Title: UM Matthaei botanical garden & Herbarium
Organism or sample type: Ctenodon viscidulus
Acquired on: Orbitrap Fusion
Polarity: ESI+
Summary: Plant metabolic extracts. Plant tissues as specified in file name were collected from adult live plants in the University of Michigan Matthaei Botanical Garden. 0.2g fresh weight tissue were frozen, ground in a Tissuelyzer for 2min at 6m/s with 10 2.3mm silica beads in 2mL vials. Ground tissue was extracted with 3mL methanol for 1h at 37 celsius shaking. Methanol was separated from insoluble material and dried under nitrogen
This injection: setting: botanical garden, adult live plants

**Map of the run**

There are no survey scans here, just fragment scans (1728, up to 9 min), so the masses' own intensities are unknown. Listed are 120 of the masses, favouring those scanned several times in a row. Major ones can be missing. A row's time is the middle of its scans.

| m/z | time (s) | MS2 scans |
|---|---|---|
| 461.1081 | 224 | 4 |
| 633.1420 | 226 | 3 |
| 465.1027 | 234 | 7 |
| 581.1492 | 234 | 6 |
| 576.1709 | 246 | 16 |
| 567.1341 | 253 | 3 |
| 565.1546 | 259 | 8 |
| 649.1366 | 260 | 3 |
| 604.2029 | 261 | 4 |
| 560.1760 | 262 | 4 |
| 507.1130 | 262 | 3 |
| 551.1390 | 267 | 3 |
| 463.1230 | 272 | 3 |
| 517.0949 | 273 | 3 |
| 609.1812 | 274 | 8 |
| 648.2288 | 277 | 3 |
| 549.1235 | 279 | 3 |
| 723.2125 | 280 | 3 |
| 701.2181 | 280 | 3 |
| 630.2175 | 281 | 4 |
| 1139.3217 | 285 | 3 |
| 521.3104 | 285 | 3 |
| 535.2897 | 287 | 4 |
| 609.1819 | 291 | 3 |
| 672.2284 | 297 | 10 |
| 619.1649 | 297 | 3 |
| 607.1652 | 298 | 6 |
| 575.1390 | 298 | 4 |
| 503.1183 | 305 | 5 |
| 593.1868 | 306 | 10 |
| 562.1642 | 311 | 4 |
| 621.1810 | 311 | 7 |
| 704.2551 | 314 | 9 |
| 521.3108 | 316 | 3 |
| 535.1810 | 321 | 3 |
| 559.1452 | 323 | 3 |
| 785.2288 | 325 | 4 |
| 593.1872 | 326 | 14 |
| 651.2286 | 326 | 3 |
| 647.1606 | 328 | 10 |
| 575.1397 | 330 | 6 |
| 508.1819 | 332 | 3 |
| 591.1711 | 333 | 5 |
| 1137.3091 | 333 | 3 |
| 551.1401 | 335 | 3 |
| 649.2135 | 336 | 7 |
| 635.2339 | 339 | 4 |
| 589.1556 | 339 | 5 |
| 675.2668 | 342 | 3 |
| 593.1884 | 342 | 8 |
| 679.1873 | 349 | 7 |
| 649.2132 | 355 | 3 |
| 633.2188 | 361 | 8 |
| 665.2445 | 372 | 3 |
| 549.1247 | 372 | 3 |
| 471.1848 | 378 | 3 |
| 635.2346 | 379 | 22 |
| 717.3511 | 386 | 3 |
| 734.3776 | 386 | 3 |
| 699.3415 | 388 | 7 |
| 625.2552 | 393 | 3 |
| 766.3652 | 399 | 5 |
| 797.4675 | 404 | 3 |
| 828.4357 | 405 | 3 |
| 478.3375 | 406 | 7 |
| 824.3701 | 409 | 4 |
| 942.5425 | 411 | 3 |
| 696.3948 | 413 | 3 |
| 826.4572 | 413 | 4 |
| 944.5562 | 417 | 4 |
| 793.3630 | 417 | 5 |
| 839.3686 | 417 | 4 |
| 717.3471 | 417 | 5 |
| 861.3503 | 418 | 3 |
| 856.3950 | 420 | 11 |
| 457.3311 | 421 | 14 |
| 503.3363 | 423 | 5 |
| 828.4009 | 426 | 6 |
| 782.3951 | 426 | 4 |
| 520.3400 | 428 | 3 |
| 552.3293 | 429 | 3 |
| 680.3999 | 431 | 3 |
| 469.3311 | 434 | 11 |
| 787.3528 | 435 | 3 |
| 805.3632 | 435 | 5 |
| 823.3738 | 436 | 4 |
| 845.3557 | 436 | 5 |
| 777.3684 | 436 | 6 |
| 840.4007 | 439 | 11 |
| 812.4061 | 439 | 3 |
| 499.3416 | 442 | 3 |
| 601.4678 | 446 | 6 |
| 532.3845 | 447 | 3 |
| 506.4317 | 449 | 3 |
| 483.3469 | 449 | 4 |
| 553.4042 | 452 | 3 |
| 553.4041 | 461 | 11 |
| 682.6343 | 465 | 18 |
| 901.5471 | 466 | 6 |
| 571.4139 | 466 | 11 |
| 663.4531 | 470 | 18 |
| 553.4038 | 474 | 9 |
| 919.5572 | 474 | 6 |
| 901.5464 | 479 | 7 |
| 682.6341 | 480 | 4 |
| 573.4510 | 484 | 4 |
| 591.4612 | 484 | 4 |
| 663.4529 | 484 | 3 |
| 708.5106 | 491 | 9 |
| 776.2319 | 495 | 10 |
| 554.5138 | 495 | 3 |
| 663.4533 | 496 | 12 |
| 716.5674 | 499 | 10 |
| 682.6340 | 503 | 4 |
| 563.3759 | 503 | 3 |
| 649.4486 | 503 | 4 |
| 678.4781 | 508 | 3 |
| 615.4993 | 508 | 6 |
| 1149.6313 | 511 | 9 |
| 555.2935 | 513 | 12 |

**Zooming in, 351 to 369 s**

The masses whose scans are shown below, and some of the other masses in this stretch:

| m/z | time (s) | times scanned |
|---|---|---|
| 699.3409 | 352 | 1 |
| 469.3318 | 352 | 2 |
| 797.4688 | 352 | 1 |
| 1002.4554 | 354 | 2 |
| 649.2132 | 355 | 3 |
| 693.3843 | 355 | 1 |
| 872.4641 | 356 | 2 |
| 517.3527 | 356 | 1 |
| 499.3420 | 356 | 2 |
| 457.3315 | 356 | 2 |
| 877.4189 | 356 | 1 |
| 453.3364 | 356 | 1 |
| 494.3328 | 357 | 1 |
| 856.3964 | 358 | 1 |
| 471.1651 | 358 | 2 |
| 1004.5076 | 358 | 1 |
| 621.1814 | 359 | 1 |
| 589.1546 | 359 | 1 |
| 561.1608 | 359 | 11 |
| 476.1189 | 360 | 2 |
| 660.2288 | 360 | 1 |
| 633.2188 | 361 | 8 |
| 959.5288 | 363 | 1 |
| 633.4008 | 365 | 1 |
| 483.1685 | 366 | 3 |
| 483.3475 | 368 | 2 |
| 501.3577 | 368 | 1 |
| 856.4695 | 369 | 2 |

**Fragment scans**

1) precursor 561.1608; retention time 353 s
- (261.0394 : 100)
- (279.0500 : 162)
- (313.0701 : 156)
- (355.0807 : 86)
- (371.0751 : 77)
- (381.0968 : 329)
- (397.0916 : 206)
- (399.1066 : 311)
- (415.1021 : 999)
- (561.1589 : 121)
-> Likely Apimaysin, CC1OC(c2c(O)cc3oc(-c4ccc(O)cc4)cc(=O)c3c2O)C(OC2OC(C)C(O)C(O)C2O)C(O)C1=O or a close isomer (C27H28O13, [M+H]+). Likely class: Flavonoids.
Assigned peaks:
- 561.1589: precursor
- 415.1021: C21H19O9+
- 399.1066: C21H19O8+
- 397.0916: C21H17O8+
- 381.0968: C21H17O7+
- 371.0751: C19H15O8+
- 355.0807: C19H15O7+
- 313.0701: C17H13O6+
- 279.0500: C13H11O7+
- 261.0394: C13H9O6+
Chance of each structure for C27H28O13 [M+H]+:
- Apimaysin, CC1OC(c2c(O)cc3oc(-c4ccc(O)cc4)cc(=O)c3c2O)C(OC2OC(C)C(O)C(O)C2O)C(O)C1=O (42%)
- CC1OC(c2c(O)cc(O)c3c(=O)cc(-c4ccc(O)cc4)oc23)C(OC2OC(C)C(O)C(O)C2O)C(=O)C1O (29%)
- other (29%)

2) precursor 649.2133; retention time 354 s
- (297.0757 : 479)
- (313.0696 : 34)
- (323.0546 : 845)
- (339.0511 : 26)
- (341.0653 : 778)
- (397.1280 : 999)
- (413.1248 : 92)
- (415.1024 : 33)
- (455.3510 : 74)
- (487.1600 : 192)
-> Likely formula C31H36O15 ([M+H]+, ion C31H37O15+). This scan alone may not settle the call.
Assigned peaks:
- 487.1600: C25H27O10+
- 413.1248: C22H21O8+
- 397.1280: C22H21O7+
- 341.0653: C18H13O7+
- 323.0546: C18H11O6+
- 297.0757: C17H13O5+

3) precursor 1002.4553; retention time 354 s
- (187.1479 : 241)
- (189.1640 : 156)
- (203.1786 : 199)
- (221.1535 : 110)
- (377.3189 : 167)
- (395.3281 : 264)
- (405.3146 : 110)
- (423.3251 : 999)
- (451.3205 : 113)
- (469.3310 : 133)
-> Tentative composition C47H72NO22+.
Assigned peaks:
- 469.3310: C30H45O4+
- 451.3205: C30H43O3+
- 423.3251: C29H43O2+
- 405.3146: C29H41O+
- 377.3189: C28H41+
- 221.1535: C14H21O2+
- 203.1786: C15H23+
- 189.1640: C14H21+
- 187.1479: C14H19+
Chance of each structure for C47H68O22 [M+NH4]+:
- Basellasaponin C, CC1(C)CCC2(C(=O)OC3OC(CO)C(O)C(O)C3O)CCC3(C)C(=CCC4C5(C)CCC(OC6OC(C(=O)O)C7OC(O)(C(=O)O)C(OCC(=O)O)OC7C6O)C(C)(C(=O)O)C5CCC43C)C2C1 (7%)
- CC1(C(=O)O)CCC2(C(=O)OC3OC(CO)C(O)C(O)C3O)CCC3(C)C(=CCC4C5(C)CCC(OC6OC(C(=O)O)C7OC(O)(C(=O)O)C(OCC(=O)O)OC7C6O)C(C)(C)C5CCC43C)C2C1 (6%)
- other (87%)

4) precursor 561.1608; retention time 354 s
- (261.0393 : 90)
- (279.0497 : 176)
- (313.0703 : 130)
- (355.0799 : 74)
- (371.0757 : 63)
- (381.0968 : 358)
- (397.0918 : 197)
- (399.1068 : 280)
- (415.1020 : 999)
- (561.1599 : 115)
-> Likely Apimaysin, CC1OC(c2c(O)cc3oc(-c4ccc(O)cc4)cc(=O)c3c2O)C(OC2OC(C)C(O)C(O)C2O)C(O)C1=O or a close isomer (C27H28O13, [M+H]+).
Assigned peaks:
- 561.1599: precursor
- 415.1020: C21H19O9+
- 399.1068: C21H19O8+
- 397.0918: C21H17O8+
- 381.0968: C21H17O7+
- 371.0757: C19H15O8+
- 355.0799: C19H15O7+
- 313.0703: C17H13O6+
- 279.0497: C13H11O7+
- 261.0393: C13H9O6+
Chance of each structure for C27H28O13 [M+H]+:
- Apimaysin, CC1OC(c2c(O)cc3oc(-c4ccc(O)cc4)cc(=O)c3c2O)C(OC2OC(C)C(O)C(O)C2O)C(O)C1=O (42%)
- CC1OC(c2c(O)cc(O)c3c(=O)cc(-c4ccc(O)cc4)oc23)C(OC2OC(C)C(O)C(O)C2O)C(=O)C1O (29%)
- other (29%)

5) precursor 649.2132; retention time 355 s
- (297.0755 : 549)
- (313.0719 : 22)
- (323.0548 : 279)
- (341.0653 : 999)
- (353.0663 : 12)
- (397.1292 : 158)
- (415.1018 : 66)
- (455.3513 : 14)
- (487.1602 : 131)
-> Tentative composition C31H37O15+. This scan alone may not settle the call.
Assigned peaks:
- 487.1602: C25H27O10+
- 415.1018: C21H19O9+
- 397.1292: C22H21O7+
- 341.0653: C18H13O7+
- 323.0548: C18H11O6+
- 297.0755: C17H13O5+

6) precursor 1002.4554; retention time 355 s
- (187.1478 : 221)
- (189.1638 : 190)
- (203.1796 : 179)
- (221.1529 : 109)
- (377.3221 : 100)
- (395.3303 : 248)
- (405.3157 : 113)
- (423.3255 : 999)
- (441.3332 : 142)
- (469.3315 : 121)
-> Tentative composition C47H72NO22+.
Assigned peaks:
- 469.3315: C30H45O4+
- 423.3255: C29H43O2+
- 405.3157: C29H41O+
- 395.3303: C28H43O+
- 377.3221: C28H41+
- 221.1529: C14H21O2+
- 203.1796: C15H23+
- 189.1638: C14H21+
- 187.1478: C14H19+
Chance of each structure for C47H68O22 [M+NH4]+:
- Basellasaponin C, CC1(C)CCC2(C(=O)OC3OC(CO)C(O)C(O)C3O)CCC3(C)C(=CCC4C5(C)CCC(OC6OC(C(=O)O)C7OC(O)(C(=O)O)C(OCC(=O)O)OC7C6O)C(C)(C(=O)O)C5CCC43C)C2C1 (7%)
- CC1(C(=O)O)CCC2(C(=O)OC3OC(CO)C(O)C(O)C3O)CCC3(C)C(=CCC4C5(C)CCC(OC6OC(C(=O)O)C7OC(O)(C(=O)O)C(OCC(=O)O)OC7C6O)C(C)(C)C5CCC43C)C2C1 (6%)
- other (87%)

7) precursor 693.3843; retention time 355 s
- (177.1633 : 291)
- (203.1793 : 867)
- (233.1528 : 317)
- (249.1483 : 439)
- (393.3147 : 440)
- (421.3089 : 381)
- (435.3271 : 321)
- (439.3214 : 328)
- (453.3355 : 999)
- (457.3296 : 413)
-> Likely formula C37H56O12 ([M+H]+, ion C37H57O12+).
Assigned peaks:
- 457.3296: C29H45O4+
- 453.3355: C30H45O3+
- 439.3214: C29H43O3+
- 435.3271: C30H43O2+
- 421.3089: C29H41O2+
- 393.3147: C28H41O+
- 249.1483: C15H21O3+
- 233.1528: C15H21O2+
- 203.1793: C15H23+
- 177.1633: C13H21+

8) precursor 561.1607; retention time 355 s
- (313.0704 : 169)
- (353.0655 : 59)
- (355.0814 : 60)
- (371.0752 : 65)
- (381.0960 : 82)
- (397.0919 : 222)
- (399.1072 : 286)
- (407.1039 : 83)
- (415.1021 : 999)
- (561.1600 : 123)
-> C27H28O13, [M+H]+: CC1OC(c2c(O)cc3oc(-c4ccc(O)cc4)cc(=O)c3c2O)C(OC2OC(C)C(O)C(O)C2O)C(O)C1=O or an isomer (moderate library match).
Assigned peaks:
- 561.1600: precursor
- 415.1021: C21H19O9+
- 397.0919: C21H17O8+
- 371.0752: C19H15O8+
- 353.0655: C19H13O7+
- 313.0704: C17H13O6+

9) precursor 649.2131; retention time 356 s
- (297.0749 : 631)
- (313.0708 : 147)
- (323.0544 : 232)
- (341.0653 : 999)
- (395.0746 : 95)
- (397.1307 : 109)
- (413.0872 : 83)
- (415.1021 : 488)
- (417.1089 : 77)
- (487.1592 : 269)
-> Tentative composition C31H37O15+. This scan alone may not settle the call.
Assigned peaks:
- 487.1592: C25H27O10+
- 415.1021: C21H19O9+
- 413.0872: C21H17O9+
- 397.1307: C22H21O7+
- 395.0746: C21H15O8+
- 341.0653: C18H13O7+
- 323.0544: C18H11O6+
- 313.0708: C17H13O6+
- 297.0749: C17H13O5+

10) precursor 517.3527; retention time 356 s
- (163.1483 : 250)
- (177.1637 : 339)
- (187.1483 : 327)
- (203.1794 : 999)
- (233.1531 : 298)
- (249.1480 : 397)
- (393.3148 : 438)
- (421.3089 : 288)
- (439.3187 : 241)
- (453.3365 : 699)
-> Likely formula C31H48O6 ([M+H]+, ion C31H49O6+).
Assigned peaks:
- 453.3365: C30H45O3+
- 421.3089: C29H41O2+
- 393.3148: C28H41O+
- 249.1480: C15H21O3+
- 233.1531: C15H21O2+
- 203.1794: C15H23+
- 187.1483: C14H19+
- 177.1637: C13H21+
- 163.1483: C12H19+

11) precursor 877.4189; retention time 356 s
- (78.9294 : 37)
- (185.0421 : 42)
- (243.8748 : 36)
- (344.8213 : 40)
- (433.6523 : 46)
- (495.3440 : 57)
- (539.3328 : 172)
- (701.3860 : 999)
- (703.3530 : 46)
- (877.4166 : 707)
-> Likely formula C43H66O17 ([M+Na]+, ion C43H66NaO17+).
Assigned peaks:
- 877.4166: precursor
- 701.3860: C37H58NaO11+
- 539.3328: C31H48NaO6+
- 495.3440: C30H48NaO4+
- 185.0421: C6H10NaO5+

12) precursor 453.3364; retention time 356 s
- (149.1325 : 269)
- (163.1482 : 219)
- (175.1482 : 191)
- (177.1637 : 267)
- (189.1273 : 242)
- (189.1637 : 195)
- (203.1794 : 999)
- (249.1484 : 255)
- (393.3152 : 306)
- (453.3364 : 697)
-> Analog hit: methyl betulonate | C=C(C)C1CCC2(C(=O)OC)CCC3(C)C(CCC4C5(C)CCC(=O)C(C)(C)C5CCC43C)C12 | [M+H-H2O]+ | delta +1.9793 | +O -CH2. (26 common, 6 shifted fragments) Ion formula C30H45O3+. Treat the relationship as a lead only.
Assigned peaks:
- 453.3364: precursor
- 393.3152: C28H41O+
- 249.1484: C15H21O3+
- 203.1794: C15H23+
- 189.1637: C14H21+
- 189.1273: C13H17O+
- 177.1637: C13H21+
- 175.1482: C13H19+
- 163.1482: C12H19+
- 149.1325: C11H17+

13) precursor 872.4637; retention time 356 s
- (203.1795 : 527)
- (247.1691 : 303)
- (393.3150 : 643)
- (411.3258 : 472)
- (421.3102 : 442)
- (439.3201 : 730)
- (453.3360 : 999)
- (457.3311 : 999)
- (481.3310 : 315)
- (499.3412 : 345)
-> Elutes with scan 11, and together they fit one molecule, C43H66O17, as [M+Na]+ there and [M+NH4]+ here. That would make the ion C43H70NO17+.
Assigned peaks:
- 499.3412: C31H47O5+
- 481.3310: C31H45O4+
- 457.3311: C29H45O4+
- 453.3360: C30H45O3+
- 439.3201: C29H43O3+
- 421.3102: C29H41O2+
- 411.3258: C28H43O2+
- 393.3150: C28H41O+
- 247.1691: C16H23O2+
- 203.1795: C15H23+

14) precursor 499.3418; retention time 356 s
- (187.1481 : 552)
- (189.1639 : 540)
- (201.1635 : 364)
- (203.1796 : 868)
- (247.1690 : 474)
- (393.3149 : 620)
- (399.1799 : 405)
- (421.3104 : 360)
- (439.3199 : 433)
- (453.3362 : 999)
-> Comes out with scan 10, and the two masses fit one molecule, C31H48O6, as [M+H]+ there and [M+H-H2O]+ here. So this ion is probably C31H47O5+.
Assigned peaks:
- 453.3362: C30H45O3+
- 439.3199: C29H43O3+
- 421.3104: C29H41O2+
- 393.3149: C28H41O+
- 247.1690: C16H23O2+
- 203.1796: C15H23+
- 201.1635: C15H21+
- 189.1639: C14H21+
- 187.1481: C14H19+

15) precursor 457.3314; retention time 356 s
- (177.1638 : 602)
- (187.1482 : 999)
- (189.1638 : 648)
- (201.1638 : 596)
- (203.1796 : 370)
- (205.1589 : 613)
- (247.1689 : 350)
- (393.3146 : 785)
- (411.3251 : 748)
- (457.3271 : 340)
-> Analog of Maslinic acid (CC1(C)CCC2(C(=O)O)CCC3(C)C(=CCC4C5(C)CC(O)C(O)C(C)(C)C5CCC43C)C2C1); mass difference -16.0313, -CH4. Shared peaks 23, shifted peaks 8. Formula C29H44O4, [M+H]+. Treat the relationship as a lead only.
Assigned peaks:
- 457.3271: precursor
- 411.3251: C28H43O2+
- 393.3146: C28H41O+
- 205.1589: C14H21O+
- 203.1796: C15H23+
- 201.1638: C15H21+
- 189.1638: C14H21+
- 187.1482: C14H19+
- 177.1638: C13H21+

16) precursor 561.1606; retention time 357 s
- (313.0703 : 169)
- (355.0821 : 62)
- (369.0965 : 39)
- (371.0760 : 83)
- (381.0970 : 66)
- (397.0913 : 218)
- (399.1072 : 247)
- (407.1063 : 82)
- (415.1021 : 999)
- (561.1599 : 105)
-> Level 3: C27H28O13 | [M+H]+ | CC1OC(c2c(O)cc3oc(-c4ccc(O)cc4)cc(=O)c3c2O)C(OC2OC(C)C(O)C(O)C2O)C(O)C1=O or isomer.
Assigned peaks:
- 561.1599: precursor
- 415.1021: C21H19O9+
- 397.0913: C21H17O8+
- 371.0760: C19H15O8+
- 369.0965: C20H17O7+
- 313.0703: C17H13O6+

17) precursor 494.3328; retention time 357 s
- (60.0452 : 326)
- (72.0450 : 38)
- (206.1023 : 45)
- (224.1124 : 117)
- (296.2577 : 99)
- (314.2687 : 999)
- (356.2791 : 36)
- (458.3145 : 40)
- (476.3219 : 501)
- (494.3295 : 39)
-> Likely formula C24H47NO9 ([M+H]+, ion C24H48NO9+).
Assigned peaks:
- 494.3295: precursor
- 476.3219: C24H46NO8+
- 314.2687: C18H36NO3+
- 296.2577: C18H34NO2+
- 224.1124: C8H18NO6+
- 206.1023: C8H16NO5+
- 60.0452: C2H6NO+

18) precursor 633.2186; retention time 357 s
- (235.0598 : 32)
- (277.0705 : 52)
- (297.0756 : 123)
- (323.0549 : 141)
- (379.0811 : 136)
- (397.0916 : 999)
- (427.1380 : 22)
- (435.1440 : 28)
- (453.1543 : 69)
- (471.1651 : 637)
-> Likely formula C31H36O14 ([M+H]+, ion C31H37O14+).
Assigned peaks:
- 471.1651: C25H27O9+
- 453.1543: C25H25O8+
- 397.0916: C21H17O8+
- 379.0811: C21H15O7+
- 323.0549: C18H11O6+
- 297.0756: C17H13O5+
- 277.0705: C14H13O6+

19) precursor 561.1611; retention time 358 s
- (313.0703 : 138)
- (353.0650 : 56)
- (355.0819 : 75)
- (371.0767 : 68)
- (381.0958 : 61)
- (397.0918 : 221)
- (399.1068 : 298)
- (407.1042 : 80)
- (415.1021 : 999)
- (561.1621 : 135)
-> C27H28O13, [M+H]+: CC1OC(c2c(O)cc3oc(-c4ccc(O)cc4)cc(=O)c3c2O)C(OC2OC(C)C(O)C(O)C2O)C(O)C1=O or an isomer (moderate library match).
Assigned peaks:
- 561.1621: precursor
- 415.1021: C21H19O9+
- 397.0918: C21H17O8+
- 371.0767: C19H15O8+
- 353.0650: C19H13O7+
- 313.0703: C17H13O6+

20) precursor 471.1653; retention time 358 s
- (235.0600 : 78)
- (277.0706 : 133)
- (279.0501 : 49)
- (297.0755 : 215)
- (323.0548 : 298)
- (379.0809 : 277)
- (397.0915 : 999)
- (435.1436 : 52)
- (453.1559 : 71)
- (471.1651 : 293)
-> Tentative composition C25H27O9+.
Assigned peaks:
- 471.1651: precursor
- 453.1559: C25H25O8+
- 435.1436: C25H23O7+
- 397.0915: C21H17O8+
- 323.0548: C18H11O6+
- 297.0755: C17H13O5+
- 279.0501: C13H11O7+
- 277.0706: C14H13O6+
- 235.0600: C12H11O5+

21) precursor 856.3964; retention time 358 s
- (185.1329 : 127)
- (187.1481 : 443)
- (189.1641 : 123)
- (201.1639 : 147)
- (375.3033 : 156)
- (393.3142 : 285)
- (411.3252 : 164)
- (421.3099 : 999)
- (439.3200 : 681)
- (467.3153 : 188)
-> [M+NH4]+ of C41H58O18; a weak lead is C=C1CCC2(C(=O)O)CCC3(C)C(=CCC4C5(C)CC(O)C(OC6OC(C(=O)O)C(O)C(OC7OC(C(=O)O)C(O)C(O)C7O)C6O)C(C)(C(=O)O)C5CCC43C)C2C1 or something close to it.
Assigned peaks:
- 467.3153: C30H43O4+
- 439.3200: C29H43O3+
- 421.3099: C29H41O2+
- 411.3252: C28H43O2+
- 393.3142: C28H41O+
- 375.3033: C28H39+
- 201.1639: C15H21+
- 189.1641: C14H21+
- 187.1481: C14H19+
- 185.1329: C14H17+
Chance of each structure for C41H58O18 [M+NH4]+:
- C=C1CCC2(C(=O)O)CCC3(C)C(=CCC4C5(C)CC(O)C(OC6OC(C(=O)O)C(O)C(OC7OC(C(=O)O)C(O)C(O)C7O)C6O)C(C)(C(=O)O)C5CCC43C)C2C1 (8%)
- CC1(C)CCC2(C(=O)O)CCC3(C)C(=CCC4C5(C)CC(O)C(OC6OC(C(=O)O)C7OC(O)(C(=O)O)C(OCC(=O)O)OC7C6O)C(C)(C(=O)O)C5CCC43C)C2C1 (in silico) (4%)
- other (88%)

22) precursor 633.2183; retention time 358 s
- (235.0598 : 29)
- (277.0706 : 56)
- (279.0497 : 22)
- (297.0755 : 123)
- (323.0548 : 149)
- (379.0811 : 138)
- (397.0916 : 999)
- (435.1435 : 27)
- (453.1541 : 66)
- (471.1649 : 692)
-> Likely formula C31H36O14 ([M+H]+, ion C31H37O14+).
Assigned peaks:
- 471.1649: C25H27O9+
- 453.1541: C25H25O8+
- 397.0916: C21H17O8+
- 379.0811: C21H15O7+
- 323.0548: C18H11O6+
- 297.0755: C17H13O5+
- 277.0706: C14H13O6+

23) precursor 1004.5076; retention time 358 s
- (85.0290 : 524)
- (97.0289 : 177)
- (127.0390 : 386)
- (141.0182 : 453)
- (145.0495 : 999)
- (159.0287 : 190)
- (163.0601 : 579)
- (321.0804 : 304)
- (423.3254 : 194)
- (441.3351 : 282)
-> Likely formula C48H74O21 ([M+NH4]+, ion C48H78NO21+).
Assigned peaks:
- 441.3351: C29H45O3+
- 423.3254: C29H43O2+
- 321.0804: C12H17O10+
- 163.0601: C6H11O5+
- 159.0287: C6H7O5+
- 145.0495: C6H9O4+
- 141.0182: C6H5O4+
- 127.0390: C6H7O3+
- 97.0289: C5H5O2+
- 85.0290: C4H5O2+

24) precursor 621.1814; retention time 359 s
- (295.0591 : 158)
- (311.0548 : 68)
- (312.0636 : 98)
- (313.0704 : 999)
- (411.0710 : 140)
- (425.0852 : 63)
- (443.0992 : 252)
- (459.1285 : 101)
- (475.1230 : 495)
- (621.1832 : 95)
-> Likely formula C29H32O15 ([M+H]+, ion C29H33O15+).
Assigned peaks:
- 621.1832: precursor
- 475.1230: C23H23O11+
- 459.1285: C23H23O10+
- 443.0992: C22H19O10+
- 425.0852: C22H17O9+
- 411.0710: C21H15O9+
- 313.0704: C17H13O6+
- 311.0548: C17H11O6+
- 295.0591: C17H11O5+
Chance of each structure for C29H32O15 [M+H]+:
- Vitexin 2''-O-rhamnoside 6''-acetate, CC(=O)OCC1OC(c2c(O)cc(O)c3c(=O)cc(-c4ccc(O)cc4)oc23)C(OC2OC(C)C(O)C(O)C2O)C(O)C1O (34%)
- CC(=O)OCC1OC(c2c(O)cc(O)c3c(=O)cc(-c4ccc(O)cc4)oc23)C(O)C(O)C1OC1OC(C)C(O)C(O)C1O (7%)
- other (59%)

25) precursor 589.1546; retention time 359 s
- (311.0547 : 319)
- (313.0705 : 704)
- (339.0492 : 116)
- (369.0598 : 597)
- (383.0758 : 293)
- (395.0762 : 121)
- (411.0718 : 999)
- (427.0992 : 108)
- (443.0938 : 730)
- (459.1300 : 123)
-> Likely formula C28H28O14 ([M+H]+, ion C28H29O14+). This scan alone may not settle the call.
Assigned peaks:
- 459.1300: C23H23O10+
- 411.0718: C21H15O9+
- 395.0762: C21H15O8+
- 383.0758: C20H15O8+
- 369.0598: C19H13O8+
- 339.0492: C18H11O7+
- 313.0705: C17H13O6+
- 311.0547: C17H11O6+

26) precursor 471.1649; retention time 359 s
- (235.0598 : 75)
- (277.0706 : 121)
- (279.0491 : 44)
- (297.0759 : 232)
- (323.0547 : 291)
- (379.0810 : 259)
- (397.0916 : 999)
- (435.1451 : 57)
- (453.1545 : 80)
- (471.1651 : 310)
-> Tentative composition C25H27O9+.
Assigned peaks:
- 471.1651: precursor
- 453.1545: C25H25O8+
- 435.1451: C25H23O7+
- 397.0916: C21H17O8+
- 323.0547: C18H11O6+
- 297.0759: C17H13O5+
- 279.0491: C13H11O7+
- 277.0706: C14H13O6+
- 235.0598: C12H11O5+

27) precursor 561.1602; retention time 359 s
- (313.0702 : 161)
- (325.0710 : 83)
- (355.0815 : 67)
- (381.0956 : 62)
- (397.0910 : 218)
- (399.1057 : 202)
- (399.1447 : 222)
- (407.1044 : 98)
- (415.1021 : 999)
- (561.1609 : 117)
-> [M+H]+ of C27H28O13; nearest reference CC1OC(c2c(O)cc3oc(-c4ccc(O)cc4)cc(=O)c3c2O)C(OC2OC(C)C(O)C(O)C2O)C(O)C1=O, or a close isomer.
Assigned peaks:
- 561.1609: precursor
- 415.1021: C21H19O9+
- 397.0910: C21H17O8+
- 313.0702: C17H13O6+

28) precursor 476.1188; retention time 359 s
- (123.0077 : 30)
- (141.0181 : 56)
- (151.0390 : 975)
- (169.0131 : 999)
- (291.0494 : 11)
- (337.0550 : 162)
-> Formula C22H18O11 ([M+NH4]+), rings plus double bonds: 14. No structure assigned.
Assigned peaks:
- 337.0550: C15H13O9+
- 169.0131: C7H5O5+
- 151.0390: C8H7O3+
- 141.0181: C6H5O4+

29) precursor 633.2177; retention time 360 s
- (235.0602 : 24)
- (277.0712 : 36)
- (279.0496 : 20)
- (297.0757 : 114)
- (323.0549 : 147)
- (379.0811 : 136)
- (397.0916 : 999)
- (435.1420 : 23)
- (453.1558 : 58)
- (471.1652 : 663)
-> Likely formula C31H36O14 ([M+H]+, ion C31H37O14+).
Assigned peaks:
- 471.1652: C25H27O9+
- 453.1558: C25H25O8+
- 397.0916: C21H17O8+
- 379.0811: C21H15O7+
- 323.0549: C18H11O6+
- 297.0757: C17H13O5+

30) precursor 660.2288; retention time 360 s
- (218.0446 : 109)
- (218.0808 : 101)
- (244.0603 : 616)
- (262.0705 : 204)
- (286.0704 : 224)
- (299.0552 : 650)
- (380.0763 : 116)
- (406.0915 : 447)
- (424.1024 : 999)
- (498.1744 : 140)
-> Tentative composition C32H38NO14+. Another ion of the same compound would help confirm this.
Assigned peaks:
- 498.1744: C26H28NO9+
- 424.1024: C22H18NO8+
- 406.0915: C22H16NO7+
- 380.0763: C20H14NO7+
- 299.0552: C16H11O6+
- 286.0704: C15H12NO5+
- 262.0705: C13H12NO5+
- 244.0603: C13H10NO4+
- 218.0808: C12H12NO3+
- 218.0446: C11H8NO4+

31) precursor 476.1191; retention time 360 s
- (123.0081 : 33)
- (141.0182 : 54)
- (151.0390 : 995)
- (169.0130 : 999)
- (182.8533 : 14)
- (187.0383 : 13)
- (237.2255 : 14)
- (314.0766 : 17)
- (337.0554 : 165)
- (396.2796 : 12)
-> Formula candidates: C22H22NO11+, score 0.85; C23H26NO6S2+, score 0.08. If right, neutral C22H18O11, [M+NH4]+. If C22H22NO11+: assigned product ions: 337.0554 C15H13O9+, 169.0130 C7H5O5+, 151.0390 C8H7O3+, 141.0182 C6H5O4+.

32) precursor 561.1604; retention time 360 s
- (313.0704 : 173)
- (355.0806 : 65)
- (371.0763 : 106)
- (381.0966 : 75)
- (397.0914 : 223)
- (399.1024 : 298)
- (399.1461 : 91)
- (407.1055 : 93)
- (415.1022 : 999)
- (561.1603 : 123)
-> C27H28O13, [M+H]+: CC1OC(c2c(O)cc3oc(-c4ccc(O)cc4)cc(=O)c3c2O)C(OC2OC(C)C(O)C(O)C2O)C(O)C1=O or an isomer (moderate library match).
Assigned peaks:
- 561.1603: precursor
- 415.1022: C21H19O9+
- 397.0914: C21H17O8+
- 371.0763: C19H15O8+
- 313.0704: C17H13O6+

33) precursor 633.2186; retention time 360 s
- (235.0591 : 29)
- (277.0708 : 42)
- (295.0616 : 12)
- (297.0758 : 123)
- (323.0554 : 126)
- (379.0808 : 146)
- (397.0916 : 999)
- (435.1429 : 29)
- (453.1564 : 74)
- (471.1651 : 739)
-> Likely formula C31H36O14 ([M+H]+, ion C31H37O14+).
Assigned peaks:
- 471.1651: C25H27O9+
- 453.1564: C25H25O8+
- 397.0916: C21H17O8+
- 379.0808: C21H15O7+
- 323.0554: C18H11O6+
- 297.0758: C17H13O5+
- 277.0708: C14H13O6+

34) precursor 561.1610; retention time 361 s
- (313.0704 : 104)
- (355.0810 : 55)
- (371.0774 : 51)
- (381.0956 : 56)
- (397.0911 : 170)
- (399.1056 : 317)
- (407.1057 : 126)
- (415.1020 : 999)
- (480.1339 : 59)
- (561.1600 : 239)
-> Likely Apimaysin, CC1OC(c2c(O)cc3oc(-c4ccc(O)cc4)cc(=O)c3c2O)C(OC2OC(C)C(O)C(O)C2O)C(O)C1=O or a close isomer (C27H28O13, [M+H]+). Likely class: Flavonoids.
Assigned peaks:
- 561.1600: precursor
- 415.1020: C21H19O9+
- 397.0911: C21H17O8+
- 381.0956: C21H17O7+
- 371.0774: C19H15O8+
- 355.0810: C19H15O7+
- 313.0704: C17H13O6+
Chance of each structure for C27H28O13 [M+H]+:
- Apimaysin, CC1OC(c2c(O)cc3oc(-c4ccc(O)cc4)cc(=O)c3c2O)C(OC2OC(C)C(O)C(O)C2O)C(O)C1=O (43%)
- CC1OC(c2c(O)cc(O)c3c(=O)cc(-c4ccc(O)cc4)oc23)C(OC2OC(C)C(O)C(O)C2O)C(=O)C1O (29%)
- other (28%)

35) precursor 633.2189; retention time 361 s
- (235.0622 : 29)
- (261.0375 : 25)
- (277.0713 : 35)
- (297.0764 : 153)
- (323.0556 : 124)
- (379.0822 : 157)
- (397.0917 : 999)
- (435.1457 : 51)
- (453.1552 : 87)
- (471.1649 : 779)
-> Likely formula C31H36O14 ([M+H]+, ion C31H37O14+).
Assigned peaks:
- 471.1649: C25H27O9+
- 453.1552: C25H25O8+
- 435.1457: C25H23O7+
- 397.0917: C21H17O8+
- 379.0822: C21H15O7+
- 323.0556: C18H11O6+
- 297.0764: C17H13O5+

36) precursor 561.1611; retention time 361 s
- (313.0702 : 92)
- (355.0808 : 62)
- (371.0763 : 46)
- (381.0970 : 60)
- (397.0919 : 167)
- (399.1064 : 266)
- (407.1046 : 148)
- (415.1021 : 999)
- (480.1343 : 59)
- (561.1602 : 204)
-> [M+H]+ of C27H28O13; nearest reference CC1OC(c2c(O)cc3oc(-c4ccc(O)cc4)cc(=O)c3c2O)C(OC2OC(C)C(O)C(O)C2O)C(O)C1=O, or a close isomer.
Assigned peaks:
- 561.1602: precursor
- 415.1021: C21H19O9+
- 397.0919: C21H17O8+
- 313.0702: C17H13O6+

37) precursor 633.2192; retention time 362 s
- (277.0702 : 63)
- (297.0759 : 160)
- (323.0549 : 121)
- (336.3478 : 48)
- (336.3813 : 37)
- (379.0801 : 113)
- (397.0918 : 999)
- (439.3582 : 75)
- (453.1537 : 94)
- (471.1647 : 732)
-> Likely formula C31H36O14 ([M+H]+, ion C31H37O14+).
Assigned peaks:
- 471.1647: C25H27O9+
- 453.1537: C25H25O8+
- 397.0918: C21H17O8+
- 379.0801: C21H15O7+
- 323.0549: C18H11O6+
- 297.0759: C17H13O5+
- 277.0702: C14H13O6+

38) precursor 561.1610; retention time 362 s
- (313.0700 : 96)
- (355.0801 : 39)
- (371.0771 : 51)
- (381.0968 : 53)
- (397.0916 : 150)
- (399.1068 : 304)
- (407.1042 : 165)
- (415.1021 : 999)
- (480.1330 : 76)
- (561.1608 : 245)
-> Likely Apimaysin, CC1OC(c2c(O)cc3oc(-c4ccc(O)cc4)cc(=O)c3c2O)C(OC2OC(C)C(O)C(O)C2O)C(O)C1=O or a close isomer (C27H28O13, [M+H]+). Likely class: Flavonoids.
Assigned peaks:
- 561.1608: precursor
- 415.1021: C21H19O9+
- 399.1068: C21H19O8+
- 397.0916: C21H17O8+
- 381.0968: C21H17O7+
- 371.0771: C19H15O8+
- 313.0700: C17H13O6+
Chance of each structure for C27H28O13 [M+H]+:
- Apimaysin, CC1OC(c2c(O)cc3oc(-c4ccc(O)cc4)cc(=O)c3c2O)C(OC2OC(C)C(O)C(O)C2O)C(O)C1=O (42%)
- CC1OC(c2c(O)cc(O)c3c(=O)cc(-c4ccc(O)cc4)oc23)C(OC2OC(C)C(O)C(O)C2O)C(=O)C1O (29%)
- other (29%)

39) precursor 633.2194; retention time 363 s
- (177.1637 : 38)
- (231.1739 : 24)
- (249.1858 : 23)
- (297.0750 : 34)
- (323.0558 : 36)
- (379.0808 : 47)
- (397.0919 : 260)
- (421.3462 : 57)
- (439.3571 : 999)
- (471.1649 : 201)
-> The ion is C31H37O14+. This scan alone may not settle the call. Much of the strong signal is not assigned to this ion.

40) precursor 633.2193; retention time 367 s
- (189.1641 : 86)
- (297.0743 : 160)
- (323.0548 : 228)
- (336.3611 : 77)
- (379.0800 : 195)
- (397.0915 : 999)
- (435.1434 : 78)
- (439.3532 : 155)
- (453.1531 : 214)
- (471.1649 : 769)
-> Likely formula C31H36O14 ([M+H]+, ion C31H37O14+).
Assigned peaks:
- 471.1649: C25H27O9+
- 453.1531: C25H25O8+
- 435.1434: C25H23O7+
- 397.0915: C21H17O8+
- 379.0800: C21H15O7+
- 323.0548: C18H11O6+
- 189.1641: C14H21+

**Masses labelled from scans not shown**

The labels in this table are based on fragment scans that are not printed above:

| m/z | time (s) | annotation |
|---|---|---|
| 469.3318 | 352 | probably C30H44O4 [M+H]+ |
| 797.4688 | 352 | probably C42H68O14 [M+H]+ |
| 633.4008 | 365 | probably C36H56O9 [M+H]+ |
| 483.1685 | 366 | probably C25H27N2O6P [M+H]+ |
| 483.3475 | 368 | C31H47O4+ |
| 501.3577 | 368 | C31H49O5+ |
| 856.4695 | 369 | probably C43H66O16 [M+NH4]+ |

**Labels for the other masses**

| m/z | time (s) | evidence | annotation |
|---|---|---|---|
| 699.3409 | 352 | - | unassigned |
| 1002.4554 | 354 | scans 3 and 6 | tentatively C47H72NO22+ |
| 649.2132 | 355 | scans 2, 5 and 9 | probably C31H36O15 [M+H]+ |
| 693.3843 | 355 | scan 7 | probably C37H56O12 [M+H]+ |
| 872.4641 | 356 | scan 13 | probably C43H66O17 [M+NH4]+ |
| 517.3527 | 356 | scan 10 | probably C31H48O6 [M+H]+ |
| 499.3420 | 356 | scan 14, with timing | probably [M+H-H2O]+ of the molecule that gives 517.3527 (C31H48O6) |
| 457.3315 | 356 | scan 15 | probably C29H44O4 [M+H]+ |
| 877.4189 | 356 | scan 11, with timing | probably [M+Na]+ of the molecule that gives 872.4641 (C43H66O17) |
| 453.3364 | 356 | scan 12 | C30H45O3+ |
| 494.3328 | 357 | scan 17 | probably C24H47NO9 [M+H]+ |
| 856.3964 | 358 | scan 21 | tentatively C=C1CCC2(C(=O)O)CCC3(C)C(=CCC4C5(C)CC(O)C(OC6OC(C(=O)O)C(O)C(OC7OC(C(=O)O)C(O)C(O)C7O)C6O)C(C)(C(=O)O)C5CCC43C)C2C1 or an isomer, C41H58O18 [M+NH4]+ |
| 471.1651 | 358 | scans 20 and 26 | tentatively C25H27O9+ |
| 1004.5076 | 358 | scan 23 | probably C48H74O21 [M+NH4]+ |
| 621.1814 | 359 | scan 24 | probably C29H32O15 [M+H]+ |
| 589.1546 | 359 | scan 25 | probably C28H28O14 [M+H]+ |
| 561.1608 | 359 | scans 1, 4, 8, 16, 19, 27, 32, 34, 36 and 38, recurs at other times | likely Apimaysin or an isomer, C27H28O13 [M+H]+ (perhaps background, or a peak's tail) |
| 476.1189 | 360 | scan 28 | probably C22H18O11 [M+NH4]+ |
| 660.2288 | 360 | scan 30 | tentatively C32H38NO14+ |
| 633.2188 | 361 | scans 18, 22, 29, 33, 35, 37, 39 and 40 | probably C31H36O14 [M+H]+ |
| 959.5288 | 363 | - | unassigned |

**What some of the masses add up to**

- At 356 s, 2 masses probably come from one molecule, C43H66O17: 872.4641 [M+NH4]+ and 877.4189 [M+Na]+.
- At 356 s, 2 masses probably come from one molecule, C31H48O6: 517.3527 [M+H]+ and 499.3420 [M+H-H2O]+.